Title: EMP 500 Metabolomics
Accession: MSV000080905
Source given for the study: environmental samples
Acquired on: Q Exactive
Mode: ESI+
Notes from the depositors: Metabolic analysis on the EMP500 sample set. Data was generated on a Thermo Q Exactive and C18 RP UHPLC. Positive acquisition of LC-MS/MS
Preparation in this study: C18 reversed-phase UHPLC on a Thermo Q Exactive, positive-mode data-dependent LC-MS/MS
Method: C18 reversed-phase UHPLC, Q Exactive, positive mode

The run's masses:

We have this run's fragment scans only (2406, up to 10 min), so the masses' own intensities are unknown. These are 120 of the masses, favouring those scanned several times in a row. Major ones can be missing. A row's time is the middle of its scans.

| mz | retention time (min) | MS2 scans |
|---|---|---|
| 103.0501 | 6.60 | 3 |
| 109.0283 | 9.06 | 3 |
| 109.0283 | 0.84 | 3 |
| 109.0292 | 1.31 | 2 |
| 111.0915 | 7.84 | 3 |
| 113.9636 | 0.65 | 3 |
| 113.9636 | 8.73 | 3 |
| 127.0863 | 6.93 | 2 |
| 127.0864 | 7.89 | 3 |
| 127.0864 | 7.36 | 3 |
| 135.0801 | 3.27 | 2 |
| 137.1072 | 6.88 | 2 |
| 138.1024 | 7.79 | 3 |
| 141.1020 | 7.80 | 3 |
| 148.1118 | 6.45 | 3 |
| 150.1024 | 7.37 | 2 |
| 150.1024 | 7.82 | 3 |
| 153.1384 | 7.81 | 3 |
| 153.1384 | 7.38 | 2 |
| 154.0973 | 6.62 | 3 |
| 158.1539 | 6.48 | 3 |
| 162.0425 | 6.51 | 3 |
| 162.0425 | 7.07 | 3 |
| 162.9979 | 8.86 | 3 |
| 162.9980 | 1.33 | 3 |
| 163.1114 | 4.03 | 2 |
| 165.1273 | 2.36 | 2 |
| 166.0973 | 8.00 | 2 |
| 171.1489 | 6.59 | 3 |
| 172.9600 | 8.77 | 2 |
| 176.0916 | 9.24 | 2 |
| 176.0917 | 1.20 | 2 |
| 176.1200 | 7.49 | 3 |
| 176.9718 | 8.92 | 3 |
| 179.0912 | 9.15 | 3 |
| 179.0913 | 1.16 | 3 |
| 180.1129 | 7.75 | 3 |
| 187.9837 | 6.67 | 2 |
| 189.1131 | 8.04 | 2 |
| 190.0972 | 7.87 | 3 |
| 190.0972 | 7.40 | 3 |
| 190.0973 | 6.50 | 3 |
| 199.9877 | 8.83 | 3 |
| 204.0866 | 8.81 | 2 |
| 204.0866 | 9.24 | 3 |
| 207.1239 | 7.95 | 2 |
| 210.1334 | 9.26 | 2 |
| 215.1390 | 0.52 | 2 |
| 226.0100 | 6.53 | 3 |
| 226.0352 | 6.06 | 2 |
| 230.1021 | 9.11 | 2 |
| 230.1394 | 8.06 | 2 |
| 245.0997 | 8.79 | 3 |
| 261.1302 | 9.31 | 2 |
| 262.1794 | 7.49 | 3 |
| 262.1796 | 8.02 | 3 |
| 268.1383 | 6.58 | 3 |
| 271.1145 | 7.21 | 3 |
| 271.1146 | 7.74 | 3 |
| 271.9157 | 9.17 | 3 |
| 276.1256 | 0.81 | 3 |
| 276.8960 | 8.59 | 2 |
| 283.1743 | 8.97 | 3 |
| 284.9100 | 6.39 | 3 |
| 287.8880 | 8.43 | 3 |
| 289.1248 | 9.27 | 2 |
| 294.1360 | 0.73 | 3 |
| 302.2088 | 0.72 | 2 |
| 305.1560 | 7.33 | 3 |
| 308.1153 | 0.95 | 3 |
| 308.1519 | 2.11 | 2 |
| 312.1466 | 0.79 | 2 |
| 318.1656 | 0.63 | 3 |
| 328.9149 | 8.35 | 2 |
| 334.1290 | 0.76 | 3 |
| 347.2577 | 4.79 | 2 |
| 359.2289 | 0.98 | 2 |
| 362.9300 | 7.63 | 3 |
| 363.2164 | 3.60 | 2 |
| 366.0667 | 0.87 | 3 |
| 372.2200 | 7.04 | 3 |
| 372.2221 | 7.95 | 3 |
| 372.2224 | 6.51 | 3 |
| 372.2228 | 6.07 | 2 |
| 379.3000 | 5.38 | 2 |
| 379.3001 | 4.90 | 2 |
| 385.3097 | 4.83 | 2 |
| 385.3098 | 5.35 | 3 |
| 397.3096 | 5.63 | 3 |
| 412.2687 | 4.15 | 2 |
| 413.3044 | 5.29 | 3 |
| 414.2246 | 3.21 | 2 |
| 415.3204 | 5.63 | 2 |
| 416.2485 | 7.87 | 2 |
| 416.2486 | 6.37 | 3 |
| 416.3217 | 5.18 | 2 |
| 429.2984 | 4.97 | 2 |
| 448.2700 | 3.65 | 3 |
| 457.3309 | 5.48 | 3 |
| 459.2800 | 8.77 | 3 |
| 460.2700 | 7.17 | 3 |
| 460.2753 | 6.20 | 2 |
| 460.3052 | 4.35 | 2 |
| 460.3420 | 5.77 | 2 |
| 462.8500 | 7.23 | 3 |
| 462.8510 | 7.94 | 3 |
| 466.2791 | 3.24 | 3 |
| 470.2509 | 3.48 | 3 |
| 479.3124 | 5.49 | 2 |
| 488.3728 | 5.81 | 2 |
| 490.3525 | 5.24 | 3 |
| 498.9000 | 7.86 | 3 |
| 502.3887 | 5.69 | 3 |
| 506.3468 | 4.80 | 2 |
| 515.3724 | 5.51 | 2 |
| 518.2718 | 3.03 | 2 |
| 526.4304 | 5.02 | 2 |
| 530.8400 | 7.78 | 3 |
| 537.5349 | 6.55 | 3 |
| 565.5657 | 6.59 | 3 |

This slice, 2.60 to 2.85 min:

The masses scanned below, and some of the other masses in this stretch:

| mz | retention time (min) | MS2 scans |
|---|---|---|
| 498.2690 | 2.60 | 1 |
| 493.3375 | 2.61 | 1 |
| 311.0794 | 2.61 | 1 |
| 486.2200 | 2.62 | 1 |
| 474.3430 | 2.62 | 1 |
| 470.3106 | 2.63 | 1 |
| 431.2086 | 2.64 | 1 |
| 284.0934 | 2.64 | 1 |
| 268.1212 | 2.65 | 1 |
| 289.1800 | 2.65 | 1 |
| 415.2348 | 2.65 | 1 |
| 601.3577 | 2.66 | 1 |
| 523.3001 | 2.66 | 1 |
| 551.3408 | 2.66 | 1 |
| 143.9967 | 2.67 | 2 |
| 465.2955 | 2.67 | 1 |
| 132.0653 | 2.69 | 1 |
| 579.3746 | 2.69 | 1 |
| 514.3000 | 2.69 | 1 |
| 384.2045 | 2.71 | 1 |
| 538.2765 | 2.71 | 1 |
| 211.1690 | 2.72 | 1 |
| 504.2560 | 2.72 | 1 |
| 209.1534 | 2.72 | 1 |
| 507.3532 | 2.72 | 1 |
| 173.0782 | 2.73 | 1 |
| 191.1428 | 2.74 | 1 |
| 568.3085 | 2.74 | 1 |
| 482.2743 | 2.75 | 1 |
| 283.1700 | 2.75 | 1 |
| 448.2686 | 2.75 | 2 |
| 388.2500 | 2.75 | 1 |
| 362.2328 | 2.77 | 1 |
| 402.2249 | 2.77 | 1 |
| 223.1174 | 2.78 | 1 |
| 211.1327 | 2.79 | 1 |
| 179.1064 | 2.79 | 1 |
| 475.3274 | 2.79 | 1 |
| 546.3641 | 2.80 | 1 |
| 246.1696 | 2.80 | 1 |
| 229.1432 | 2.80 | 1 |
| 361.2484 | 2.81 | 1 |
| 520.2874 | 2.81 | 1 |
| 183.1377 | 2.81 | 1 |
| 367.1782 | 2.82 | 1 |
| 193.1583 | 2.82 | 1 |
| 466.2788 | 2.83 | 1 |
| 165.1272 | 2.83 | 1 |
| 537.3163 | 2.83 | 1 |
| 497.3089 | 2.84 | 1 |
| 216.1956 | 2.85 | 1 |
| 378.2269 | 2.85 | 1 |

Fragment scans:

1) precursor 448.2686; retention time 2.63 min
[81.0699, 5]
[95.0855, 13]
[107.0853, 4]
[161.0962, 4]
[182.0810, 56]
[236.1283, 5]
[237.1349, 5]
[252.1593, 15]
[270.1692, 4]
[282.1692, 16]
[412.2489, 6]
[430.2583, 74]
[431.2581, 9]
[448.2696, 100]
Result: The ion is C25H38NO6+.
Peak formulas, by exact mass:
  448.2696 precursor
  430.2583 C25H36NO5+ (H2O lost)
  412.2489 C25H34NO4+ (2 H2O lost)
  282.1692 C15H24NO4+ (C10H14O2 lost)
  270.1692 C14H24NO4+ (C11H14O2 lost)
  252.1593 C14H22NO3+ (C11H16O3 lost)
  236.1283 C13H18NO3+
  182.0810 C9H12NO3+
  161.0962 C11H13O+
  107.0853 C8H11+
  95.0855 C7H11+
  81.0699 C6H9+

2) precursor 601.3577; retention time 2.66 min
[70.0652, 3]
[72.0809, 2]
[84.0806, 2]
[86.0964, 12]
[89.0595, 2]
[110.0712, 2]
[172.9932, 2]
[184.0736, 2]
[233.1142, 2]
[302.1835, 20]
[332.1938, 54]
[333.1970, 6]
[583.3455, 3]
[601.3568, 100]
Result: Ion C30H50N4NaO7+, likely [M+Na]+ of C30H50N4O7; structure open. This ion alone may not settle the call.
Peak formulas, by exact mass:
  601.3568 precursor
  583.3455 C30H48N4NaO6+ (H2O lost)
  332.1938 C16H27N3NaO3+
  302.1835 C15H25N3NaO2+
  86.0964 C5H12N+
  84.0806 C5H10N+
  72.0809 C4H10N+
  70.0652 C4H8N+

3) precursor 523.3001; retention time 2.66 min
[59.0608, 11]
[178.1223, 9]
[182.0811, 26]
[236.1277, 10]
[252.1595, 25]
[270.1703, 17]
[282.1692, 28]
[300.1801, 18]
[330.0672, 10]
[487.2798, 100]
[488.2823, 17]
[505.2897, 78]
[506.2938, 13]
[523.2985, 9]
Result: Tentative composition C27H43N2O8+.
Peak formulas, by exact mass:
  523.2985 precursor
  505.2897 C27H41N2O7+ (H2O lost)
  487.2798 C27H39N2O6+ (2 H2O lost)
  300.1801 C15H26NO5+
  282.1692 C15H24NO4+
  270.1703 C14H24NO4+
  252.1595 C14H22NO3+
  236.1277 C13H18NO3+
  182.0811 C9H12NO3+
  178.1223 C11H16NO+
  59.0608 C2H7N2+

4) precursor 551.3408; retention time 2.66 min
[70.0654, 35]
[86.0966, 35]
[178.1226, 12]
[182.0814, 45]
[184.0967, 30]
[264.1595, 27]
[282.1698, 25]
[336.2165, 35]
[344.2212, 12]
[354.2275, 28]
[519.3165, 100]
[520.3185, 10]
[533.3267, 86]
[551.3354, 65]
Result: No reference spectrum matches. Formula: undetermined. Losses from the precursor: CH4O to 519.3165. Fragments with one fitting formula: 86.0966 C5H12N+, 70.0654 C4H8N+. Often a marker: 86.0966 (leucine or isoleucine immonium), 70.0654 (proline immonium); isomers are possible.

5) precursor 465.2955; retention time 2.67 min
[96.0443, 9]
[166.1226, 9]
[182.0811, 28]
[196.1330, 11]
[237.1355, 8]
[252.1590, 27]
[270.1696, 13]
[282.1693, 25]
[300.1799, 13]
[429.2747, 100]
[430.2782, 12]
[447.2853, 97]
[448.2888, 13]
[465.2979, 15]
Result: The ion is C25H41N2O6+.
Peak formulas, by exact mass:
  465.2979 precursor
  447.2853 C25H39N2O5+ (H2O lost)
  429.2747 C25H37N2O4+ (2 H2O lost)
  300.1799 C15H26NO5+ (C10H15NO lost)
  282.1693 C15H24NO4+ (C10H17NO2 lost)
  270.1696 C14H24NO4+ (C11H17NO2 lost)
  252.1590 C14H22NO3+
  196.1330 C11H18NO2+
  182.0811 C9H12NO3+
  166.1226 C10H16NO+
  96.0443 C5H6NO+

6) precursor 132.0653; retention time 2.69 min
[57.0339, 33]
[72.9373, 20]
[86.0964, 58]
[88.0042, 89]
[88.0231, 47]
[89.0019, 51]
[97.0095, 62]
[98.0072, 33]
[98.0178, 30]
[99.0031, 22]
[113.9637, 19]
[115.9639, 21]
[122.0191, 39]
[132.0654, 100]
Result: Tentative composition C5H10NO3+. The call may need more than this one scan. Much of the strong signal is not assigned to this ion.

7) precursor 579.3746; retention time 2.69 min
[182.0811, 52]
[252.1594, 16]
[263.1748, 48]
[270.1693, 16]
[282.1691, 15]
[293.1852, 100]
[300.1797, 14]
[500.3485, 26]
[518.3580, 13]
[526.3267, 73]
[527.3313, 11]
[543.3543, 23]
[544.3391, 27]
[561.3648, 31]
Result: Appears at about the same time as scan 2, and the two masses fit one molecule, C30H50N4O7, as [M+Na]+ there and [M+H]+ here. The ion is then C30H51N4O7+.
Peak formulas, by exact mass:
  561.3648 C30H49N4O6+ (H2O lost)
  544.3391 C30H46N3O6+ (H2O + NH3 lost)
  543.3543 C30H47N4O5+ (2 H2O lost)
  526.3267 C30H44N3O5+ (2 H2O + NH3 lost)
  518.3580 C29H48N3O5+ (CH3NO2 lost)
  500.3485 C29H46N3O4+ (CH5NO3 lost)
  300.1797 C15H26NO5+
  293.1852 C16H25N2O3+
  282.1691 C15H24NO4+
  270.1693 C14H24NO4+
  263.1748 C15H23N2O2+
  252.1594 C14H22NO3+
  182.0811 C9H12NO3+

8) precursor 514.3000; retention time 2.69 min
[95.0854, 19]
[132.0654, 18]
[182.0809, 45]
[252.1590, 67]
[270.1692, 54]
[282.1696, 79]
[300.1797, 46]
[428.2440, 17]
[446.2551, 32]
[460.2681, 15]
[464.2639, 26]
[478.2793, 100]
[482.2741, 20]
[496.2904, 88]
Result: The ion is C26H44NO9+.
Peak formulas, by exact mass:
  496.2904 C26H42NO8+ (H2O lost)
  482.2741 C25H40NO8+ (CH4O lost)
  478.2793 C26H40NO7+ (2 H2O lost)
  464.2639 C25H38NO7+
  460.2681 C26H38NO6+ (3 H2O lost)
  446.2551 C25H36NO6+
  428.2440 C25H34NO5+
  300.1797 C15H26NO5+
  282.1696 C15H24NO4+
  270.1692 C14H24NO4+
  252.1590 C14H22NO3+
  182.0809 C9H12NO3+
  132.0654 C5H10NO3+
  95.0854 C7H11+

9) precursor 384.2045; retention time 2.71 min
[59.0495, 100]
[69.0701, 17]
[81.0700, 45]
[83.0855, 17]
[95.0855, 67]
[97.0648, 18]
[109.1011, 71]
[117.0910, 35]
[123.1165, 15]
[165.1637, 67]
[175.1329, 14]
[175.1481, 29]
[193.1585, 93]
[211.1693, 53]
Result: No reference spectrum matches. Candidate ion formulas, none certain: C16H34NO7S+ 0.36. Fragments with one fitting formula: 165.1637 C12H21+, 123.1165 C9H15+, 117.0910 C6H13O2+, 109.1011 C8H13+, 97.0648 C6H9O+, 95.0855 C7H11+, 83.0855 C6H11+, 81.0700 C6H9+, 69.0701 C5H9+, 59.0495 C3H7O+.

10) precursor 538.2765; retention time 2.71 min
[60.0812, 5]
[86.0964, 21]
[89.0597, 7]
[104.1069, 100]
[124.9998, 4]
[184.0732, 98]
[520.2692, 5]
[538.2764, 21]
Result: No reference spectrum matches. Formula: undetermined. Fragments with one fitting formula: 104.1069 C5H14NO+, 89.0597 C4H9O2+, 86.0964 C5H12N+. Often a marker: 104.1069 (choline); isomers are possible.

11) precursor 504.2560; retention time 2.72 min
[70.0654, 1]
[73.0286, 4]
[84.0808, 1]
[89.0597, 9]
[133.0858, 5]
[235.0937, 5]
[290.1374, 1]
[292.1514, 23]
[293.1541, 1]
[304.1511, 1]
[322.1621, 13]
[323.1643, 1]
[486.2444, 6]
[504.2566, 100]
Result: Ion C25H39NNaO8+, likely [M+Na]+ of C25H39NO8; structure open.
Peak formulas, by exact mass:
  504.2566 precursor
  486.2444 C25H37NNaO7+ (H2O lost)
  322.1621 C15H25NNaO5+ (C10H14O3 lost)
  304.1511 C15H23NNaO4+
  292.1514 C14H23NNaO4+
  235.0937 C11H16NaO4+
  133.0858 C6H13O3+
  89.0597 C4H9O2+
  84.0808 C5H10N+
  73.0286 C3H5O2+
  70.0654 C4H8N+

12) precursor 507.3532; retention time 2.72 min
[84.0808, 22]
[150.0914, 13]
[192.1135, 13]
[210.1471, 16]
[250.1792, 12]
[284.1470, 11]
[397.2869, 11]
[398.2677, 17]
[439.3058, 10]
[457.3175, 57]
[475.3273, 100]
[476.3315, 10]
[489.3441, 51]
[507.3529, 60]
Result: Ion C27H47N4O5+, likely [M+H]+ of C27H46N4O5; structure open.
Peak formulas, by exact mass:
  507.3529 precursor
  489.3441 C27H45N4O4+ (H2O lost)
  475.3273 C26H43N4O4+ (CH4O lost)
  457.3175 C26H41N4O3+
  439.3058 C26H39N4O2+
  398.2677 C25H36NO3+
  284.1470 C12H20N4O4+•
  250.1792 C15H24NO2+
  210.1471 C10H18N4O+•
  192.1135 C10H14N3O+
  150.0914 C9H12NO+
  84.0808 C5H10N+

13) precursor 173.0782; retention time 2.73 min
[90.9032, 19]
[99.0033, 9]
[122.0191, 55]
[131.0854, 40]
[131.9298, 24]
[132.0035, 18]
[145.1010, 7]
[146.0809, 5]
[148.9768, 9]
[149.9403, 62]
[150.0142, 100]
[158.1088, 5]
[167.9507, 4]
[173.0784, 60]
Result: The ion is C6H14NaO4+. This ion alone may not settle the call. Much of the strong signal is not assigned to this ion.

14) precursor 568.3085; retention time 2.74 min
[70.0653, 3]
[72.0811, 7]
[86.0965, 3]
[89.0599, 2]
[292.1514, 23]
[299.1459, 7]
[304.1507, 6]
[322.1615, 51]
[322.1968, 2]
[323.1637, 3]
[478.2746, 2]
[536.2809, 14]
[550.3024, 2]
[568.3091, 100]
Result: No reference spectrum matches. Candidate ion formulas, none certain: C27H47NNaO10+ 0.16. Fragments with one fitting formula: 86.0965 C5H12N+, 72.0811 C4H10N+, 70.0653 C4H8N+.

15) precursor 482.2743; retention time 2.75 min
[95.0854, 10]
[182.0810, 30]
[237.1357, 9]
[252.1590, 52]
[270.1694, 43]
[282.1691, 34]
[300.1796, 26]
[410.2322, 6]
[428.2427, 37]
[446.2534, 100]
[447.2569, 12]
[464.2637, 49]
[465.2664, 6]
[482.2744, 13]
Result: Elutes with scan 11, and together they fit one molecule, C25H39NO8, as [M+Na]+ there and [M+H]+ here. That would make the ion C25H40NO8+.
Peak formulas, by exact mass:
  482.2744 precursor
  464.2637 C25H38NO7+ (H2O lost)
  446.2534 C25H36NO6+ (2 H2O lost)
  428.2427 C25H34NO5+ (3 H2O lost)
  410.2322 C25H32NO4+
  300.1796 C15H26NO5+ (C10H14O3 lost)
  282.1691 C15H24NO4+
  270.1694 C14H24NO4+
  252.1590 C14H22NO3+
  182.0810 C9H12NO3+
  95.0854 C7H11+

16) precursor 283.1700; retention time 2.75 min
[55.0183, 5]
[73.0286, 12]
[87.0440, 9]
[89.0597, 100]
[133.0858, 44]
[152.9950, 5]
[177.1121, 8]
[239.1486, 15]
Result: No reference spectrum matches. Formula: undetermined. Fragments with one fitting formula: 133.0858 C6H13O3+, 89.0597 C4H9O2+, 87.0440 C4H7O2+, 73.0286 C3H5O2+. Often a marker: 133.0858 (polyethylene glycol unit), 89.0597 (polyethylene glycol unit); isomers are possible.

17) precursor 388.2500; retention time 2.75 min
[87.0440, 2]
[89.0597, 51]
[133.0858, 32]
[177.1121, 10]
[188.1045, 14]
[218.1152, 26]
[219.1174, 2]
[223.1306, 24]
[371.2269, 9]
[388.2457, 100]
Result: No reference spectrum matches. Formula: undetermined. Fragments with one fitting formula: 133.0858 C6H13O3+, 89.0597 C4H9O2+. Often a marker: 133.0858 (polyethylene glycol unit), 89.0597 (polyethylene glycol unit); isomers are possible.

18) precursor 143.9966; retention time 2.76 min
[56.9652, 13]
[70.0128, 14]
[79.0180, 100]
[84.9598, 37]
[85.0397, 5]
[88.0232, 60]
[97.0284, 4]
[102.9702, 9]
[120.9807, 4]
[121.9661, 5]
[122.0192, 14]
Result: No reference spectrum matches. Formula: undetermined. Fragments with one fitting formula: 79.0180 C5H3O+.

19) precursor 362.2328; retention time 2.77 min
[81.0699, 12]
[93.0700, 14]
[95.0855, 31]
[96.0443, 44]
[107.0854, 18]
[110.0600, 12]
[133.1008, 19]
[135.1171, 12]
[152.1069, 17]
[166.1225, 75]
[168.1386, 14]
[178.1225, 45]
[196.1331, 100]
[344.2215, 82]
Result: Ion C21H32NO4+, likely [M+H]+ of C21H31NO4; structure open.
Peak formulas, by exact mass:
  344.2215 C21H30NO3+ (H2O lost)
  196.1331 C11H18NO2+ (C10H14O2 lost)
  178.1225 C11H16NO+ (C10H16O3 lost)
  168.1386 C10H18NO+ (C11H14O3 lost)
  166.1225 C10H16NO+ (C11H16O3 lost)
  152.1069 C9H14NO+
  135.1171 C10H15+
  133.1008 C10H13+
  110.0600 C6H8NO+
  107.0854 C8H11+
  96.0443 C5H6NO+
  95.0855 C7H11+
  93.0700 C7H9+
  81.0699 C6H9+

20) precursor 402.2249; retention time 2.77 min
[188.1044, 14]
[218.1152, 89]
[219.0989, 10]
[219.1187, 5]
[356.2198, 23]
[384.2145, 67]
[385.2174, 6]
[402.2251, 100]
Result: Tentative composition C21H33NNaO5+.
Peak formulas, by exact mass:
  402.2251 precursor
  384.2145 C21H31NNaO4+ (H2O lost)
  356.2198 C20H31NNaO3+ (CH2O2 lost)
  219.0989 C11H16NaO3+ (C10H17NO2 lost)
  218.1152 C11H17NNaO2+ (C10H16O3 lost)
  188.1044 C10H15NNaO+

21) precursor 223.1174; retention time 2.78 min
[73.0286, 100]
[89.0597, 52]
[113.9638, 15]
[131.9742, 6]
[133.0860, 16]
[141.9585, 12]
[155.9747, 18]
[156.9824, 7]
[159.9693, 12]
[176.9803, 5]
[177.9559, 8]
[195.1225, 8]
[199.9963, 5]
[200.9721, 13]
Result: Tentatively 2-[2-[2-(2-hydroxyethoxy)ethoxy]ethoxy]ethyl formate, O=COCCOCCOCCOCCO (C9H18O6, [M+H]+).
Peak formulas, by exact mass:
  195.1225 C8H19O5+ (CO lost)
  133.0860 C6H13O3+ (C3H6O3 lost)
  89.0597 C4H9O2+ (C5H10O4 lost)
  73.0286 C3H5O2+ (C6H14O4 lost)
Possible structures for C9H18O6 [M+H]+ (probability):
  2-[2-[2-(2-hydroxyethoxy)ethoxy]ethoxy]ethyl formate, O=COCCOCCOCCOCCO (0.51)
  none of these (0.49)

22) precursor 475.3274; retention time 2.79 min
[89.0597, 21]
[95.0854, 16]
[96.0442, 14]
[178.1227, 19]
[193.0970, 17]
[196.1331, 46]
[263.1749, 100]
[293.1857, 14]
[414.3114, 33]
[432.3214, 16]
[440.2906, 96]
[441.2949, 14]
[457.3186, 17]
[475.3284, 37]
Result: The ion is C26H43N4O4+.
Peak formulas, by exact mass:
  475.3284 precursor
  457.3186 C26H41N4O3+ (H2O lost)
  440.2906 C26H38N3O3+ (H2O + NH3 lost)
  432.3214 C25H42N3O3+ (HNCO lost)
  414.3114 C25H40N3O2+ (CH3NO2 lost)
  293.1857 C16H25N2O3+ (C10H18N2O lost)
  263.1749 C15H23N2O2+
  196.1331 C11H18NO2+
  193.0970 C10H13N2O2+
  178.1227 C11H16NO+
  96.0442 C5H6NO+
  95.0854 C7H11+

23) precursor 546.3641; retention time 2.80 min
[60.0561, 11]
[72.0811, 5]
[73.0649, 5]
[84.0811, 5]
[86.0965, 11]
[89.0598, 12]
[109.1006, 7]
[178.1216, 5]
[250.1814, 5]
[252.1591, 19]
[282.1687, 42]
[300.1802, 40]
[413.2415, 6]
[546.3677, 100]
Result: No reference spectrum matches. Formula: undetermined. Fragments with one fitting formula: 109.1006 C8H13+, 89.0598 C4H9O2+, 86.0965 C5H12N+, 84.0811 C5H10N+, 73.0649 C4H9O+, 72.0811 C4H10N+. Often a marker: 89.0598 (polyethylene glycol unit), 86.0965 (leucine or isoleucine immonium); isomers are possible.

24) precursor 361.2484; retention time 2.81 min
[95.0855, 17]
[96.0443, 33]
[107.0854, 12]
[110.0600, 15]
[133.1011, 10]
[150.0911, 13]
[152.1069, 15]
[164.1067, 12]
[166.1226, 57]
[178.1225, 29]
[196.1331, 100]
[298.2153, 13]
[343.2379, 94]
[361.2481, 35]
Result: Ion C21H33N2O3+, likely [M+H]+ of C21H32N2O3; structure open.
Peak formulas, by exact mass:
  361.2481 precursor
  343.2379 C21H31N2O2+ (H2O lost)
  298.2153 C20H28NO+ (CH5NO2 lost)
  196.1331 C11H18NO2+ (C10H15NO lost)
  178.1225 C11H16NO+ (C10H17NO2 lost)
  166.1226 C10H16NO+ (C11H17NO2 lost)
  164.1067 C10H14NO+ (C11H19NO2 lost)
  152.1069 C9H14NO+
  150.0911 C9H12NO+
  133.1011 C10H13+
  110.0600 C6H8NO+
  107.0854 C8H11+
  96.0443 C5H6NO+
  95.0855 C7H11+

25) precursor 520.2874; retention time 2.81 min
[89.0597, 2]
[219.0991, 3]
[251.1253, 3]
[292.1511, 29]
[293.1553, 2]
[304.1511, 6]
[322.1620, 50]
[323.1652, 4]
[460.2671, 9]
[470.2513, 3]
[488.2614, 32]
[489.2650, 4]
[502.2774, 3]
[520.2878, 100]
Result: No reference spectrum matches. Candidate ion formulas, none certain: C26H43NNaO8+ 0.30. Losses from the precursor: CH4O to 488.2614, C2H4O2 to 460.2671.

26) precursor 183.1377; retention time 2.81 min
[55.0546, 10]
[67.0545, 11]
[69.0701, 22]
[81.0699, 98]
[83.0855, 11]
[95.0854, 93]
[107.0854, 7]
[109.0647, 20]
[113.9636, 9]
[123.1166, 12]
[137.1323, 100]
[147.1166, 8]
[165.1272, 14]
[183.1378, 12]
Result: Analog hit: FA 9:2 | [M+H]+ | delta +28.0313 | +C2H4. Formula C11H18O2, [M+H]+. Probably C2H4 more (chain two carbons longer, or two methyls); the site is not known. Treat the relationship as a lead only.
Peak formulas, by exact mass:
  183.1378 precursor
  165.1272 C11H17O+ (H2O lost)
  147.1166 C11H15+ (2 H2O lost)
  137.1323 C10H17+ (CH2O2 lost)
  123.1166 C9H15+ (C2H4O2 lost)
  109.0647 C7H9O+ (C4H10O lost)
  107.0854 C8H11+ (C3H8O2 lost)
  95.0854 C7H11+ (C4H8O2 lost)
  83.0855 C6H11+ (C5H8O2 lost)
  81.0699 C6H9+ (C5H10O2 lost)
  69.0701 C5H9+ (C6H10O2 lost)
  67.0545 C5H7+ (C6H12O2 lost)
  55.0546 C4H7+ (C7H12O2 lost)

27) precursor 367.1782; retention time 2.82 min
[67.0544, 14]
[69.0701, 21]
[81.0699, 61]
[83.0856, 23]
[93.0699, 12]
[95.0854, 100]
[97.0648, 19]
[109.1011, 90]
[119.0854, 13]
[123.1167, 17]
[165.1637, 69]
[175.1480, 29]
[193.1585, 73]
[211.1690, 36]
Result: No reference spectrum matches. Candidate ion formulas, none certain: C16H31O7S+ 0.85. Top candidate: [M+H]+ of C16H30O7S. If C16H31O7S+: peaks explained: 211.1690 C13H23O2+, 193.1585 C13H21O+, 175.1480 C13H19+, 165.1637 C12H21+, 123.1167 C9H15+, 119.0854 C9H11+, 109.1011 C8H13+, 97.0648 C6H9O+, 95.0854 C7H11+, 93.0699 C7H9+, 83.0856 C6H11+, 81.0699 C6H9+, 69.0701 C5H9+, 67.0544 C5H7+.

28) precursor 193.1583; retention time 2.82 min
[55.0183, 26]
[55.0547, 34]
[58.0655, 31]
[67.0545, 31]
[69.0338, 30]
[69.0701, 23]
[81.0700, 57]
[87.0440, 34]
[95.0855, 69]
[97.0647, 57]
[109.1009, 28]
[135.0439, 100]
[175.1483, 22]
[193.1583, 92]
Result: The ion is C13H21O+.
Peak formulas, by exact mass:
  193.1583 precursor
  175.1483 C13H19+ (H2O lost)
  109.1009 C8H13+ (C5H8O lost)
  97.0647 C6H9O+ (C7H12 lost)
  95.0855 C7H11+ (C6H10O lost)
  81.0700 C6H9+ (C7H12O lost)
  69.0701 C5H9+ (C8H12O lost)
  69.0338 C4H5O+ (C9H16 lost)
  67.0545 C5H7+ (C8H14O lost)
  55.0547 C4H7+ (C9H14O lost)
  55.0183 C3H3O+ (C10H18 lost)

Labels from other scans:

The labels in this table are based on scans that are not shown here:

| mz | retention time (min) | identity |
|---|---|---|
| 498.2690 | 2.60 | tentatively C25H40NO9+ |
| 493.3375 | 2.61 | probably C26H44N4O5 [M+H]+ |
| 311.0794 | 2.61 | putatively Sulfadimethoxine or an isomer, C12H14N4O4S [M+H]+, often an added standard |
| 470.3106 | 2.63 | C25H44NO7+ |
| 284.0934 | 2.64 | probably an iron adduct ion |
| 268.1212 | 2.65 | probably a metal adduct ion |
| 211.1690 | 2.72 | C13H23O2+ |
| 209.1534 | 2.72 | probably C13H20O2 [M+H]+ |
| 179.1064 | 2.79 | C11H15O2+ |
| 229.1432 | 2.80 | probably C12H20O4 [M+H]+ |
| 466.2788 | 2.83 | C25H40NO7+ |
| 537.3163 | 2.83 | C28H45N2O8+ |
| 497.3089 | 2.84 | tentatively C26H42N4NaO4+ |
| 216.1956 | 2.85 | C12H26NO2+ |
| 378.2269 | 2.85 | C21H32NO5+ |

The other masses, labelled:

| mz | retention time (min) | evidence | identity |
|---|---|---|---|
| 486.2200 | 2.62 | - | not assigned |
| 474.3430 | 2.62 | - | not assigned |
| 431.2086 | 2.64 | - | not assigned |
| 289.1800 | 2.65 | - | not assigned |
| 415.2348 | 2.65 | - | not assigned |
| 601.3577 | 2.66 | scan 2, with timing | probably [M+Na]+ of the molecule that gives 579.3746 (C30H50N4O7) |
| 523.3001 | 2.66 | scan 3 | tentatively C27H43N2O8+ |
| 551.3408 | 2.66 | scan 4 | not assigned |
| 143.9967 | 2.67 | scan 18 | not assigned |
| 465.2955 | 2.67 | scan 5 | C25H41N2O6+ |
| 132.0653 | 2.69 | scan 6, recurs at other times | tentatively C5H10NO3+ (the spectrum may be mixed) (perhaps background, or a peak's tail) |
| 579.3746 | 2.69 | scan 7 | probably C30H50N4O7 [M+H]+ |
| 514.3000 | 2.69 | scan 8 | C26H44NO9+ |
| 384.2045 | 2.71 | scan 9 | not assigned |
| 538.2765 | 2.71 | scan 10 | not assigned |
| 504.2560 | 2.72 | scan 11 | probably C25H39NO8 [M+Na]+ |
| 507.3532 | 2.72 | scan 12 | probably C27H46N4O5 [M+H]+ |
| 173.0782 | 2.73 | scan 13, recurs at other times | probably C6H14NaO4+ (the spectrum may be mixed) (perhaps background, or a peak's tail) |
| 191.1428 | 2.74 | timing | probably [M+H-H2O]+ of the molecule that gives 209.1534 (C13H20O2) |
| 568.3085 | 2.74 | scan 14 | not assigned |
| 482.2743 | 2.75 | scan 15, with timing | probably [M+H]+ of the molecule that gives 504.2560 (C25H39NO8) |
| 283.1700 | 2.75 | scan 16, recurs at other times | not assigned (perhaps background, or a peak's tail) |
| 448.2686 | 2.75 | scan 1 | C25H38NO6+ |
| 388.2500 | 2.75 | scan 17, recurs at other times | not assigned (perhaps background, or a peak's tail) |
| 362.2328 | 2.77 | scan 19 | probably C21H31NO4 [M+H]+ |
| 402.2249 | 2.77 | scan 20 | tentatively C21H33NNaO5+ |
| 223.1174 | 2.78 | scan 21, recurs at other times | tentatively 2-[2-[2-(2-hydroxyethoxy)ethoxy]ethoxy]ethyl formate, C9H18O6 [M+H]+, usually a lab contaminant (perhaps background, or a peak's tail) |
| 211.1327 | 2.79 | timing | probably [M+H-H2O]+ of the molecule that gives 229.1432 (C12H20O4) |
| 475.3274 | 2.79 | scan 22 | C26H43N4O4+ |
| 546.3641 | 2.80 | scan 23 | not assigned |
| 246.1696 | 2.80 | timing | probably [M+NH4]+ of the molecule that gives 229.1432 (C12H20O4) |
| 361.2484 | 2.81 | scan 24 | probably C21H32N2O3 [M+H]+ |
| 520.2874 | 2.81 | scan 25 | not assigned |
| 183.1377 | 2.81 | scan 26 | probably C11H18O2 [M+H]+ |
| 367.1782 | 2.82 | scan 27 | not assigned |
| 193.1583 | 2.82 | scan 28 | C13H21O+ |
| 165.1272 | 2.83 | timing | probably [M+H-H2O]+ of the molecule that gives 183.1377 (C11H18O2) |

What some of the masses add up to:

- At 2.69 min, 2 masses probably come from one molecule, C30H50N4O7: 579.3746 [M+H]+ and 601.3577 [M+Na]+.
- At 2.72 min, 2 masses probably come from one molecule, C25H39NO8: 504.2560 [M+Na]+ and 482.2743 [M+H]+.
- At 2.72 min, 2 masses probably come from one molecule, C13H20O2: 209.1534 [M+H]+ and 191.1428 [M+H-H2O]+.
- At 2.80 min, 3 masses probably come from one molecule, C12H20O4: 229.1432 [M+H]+, 246.1696 [M+NH4]+ and 211.1327 [M+H-H2O]+.
- At 2.81 min, 2 masses probably come from one molecule, C11H18O2: 183.1377 [M+H]+ and 165.1272 [M+H-H2O]+.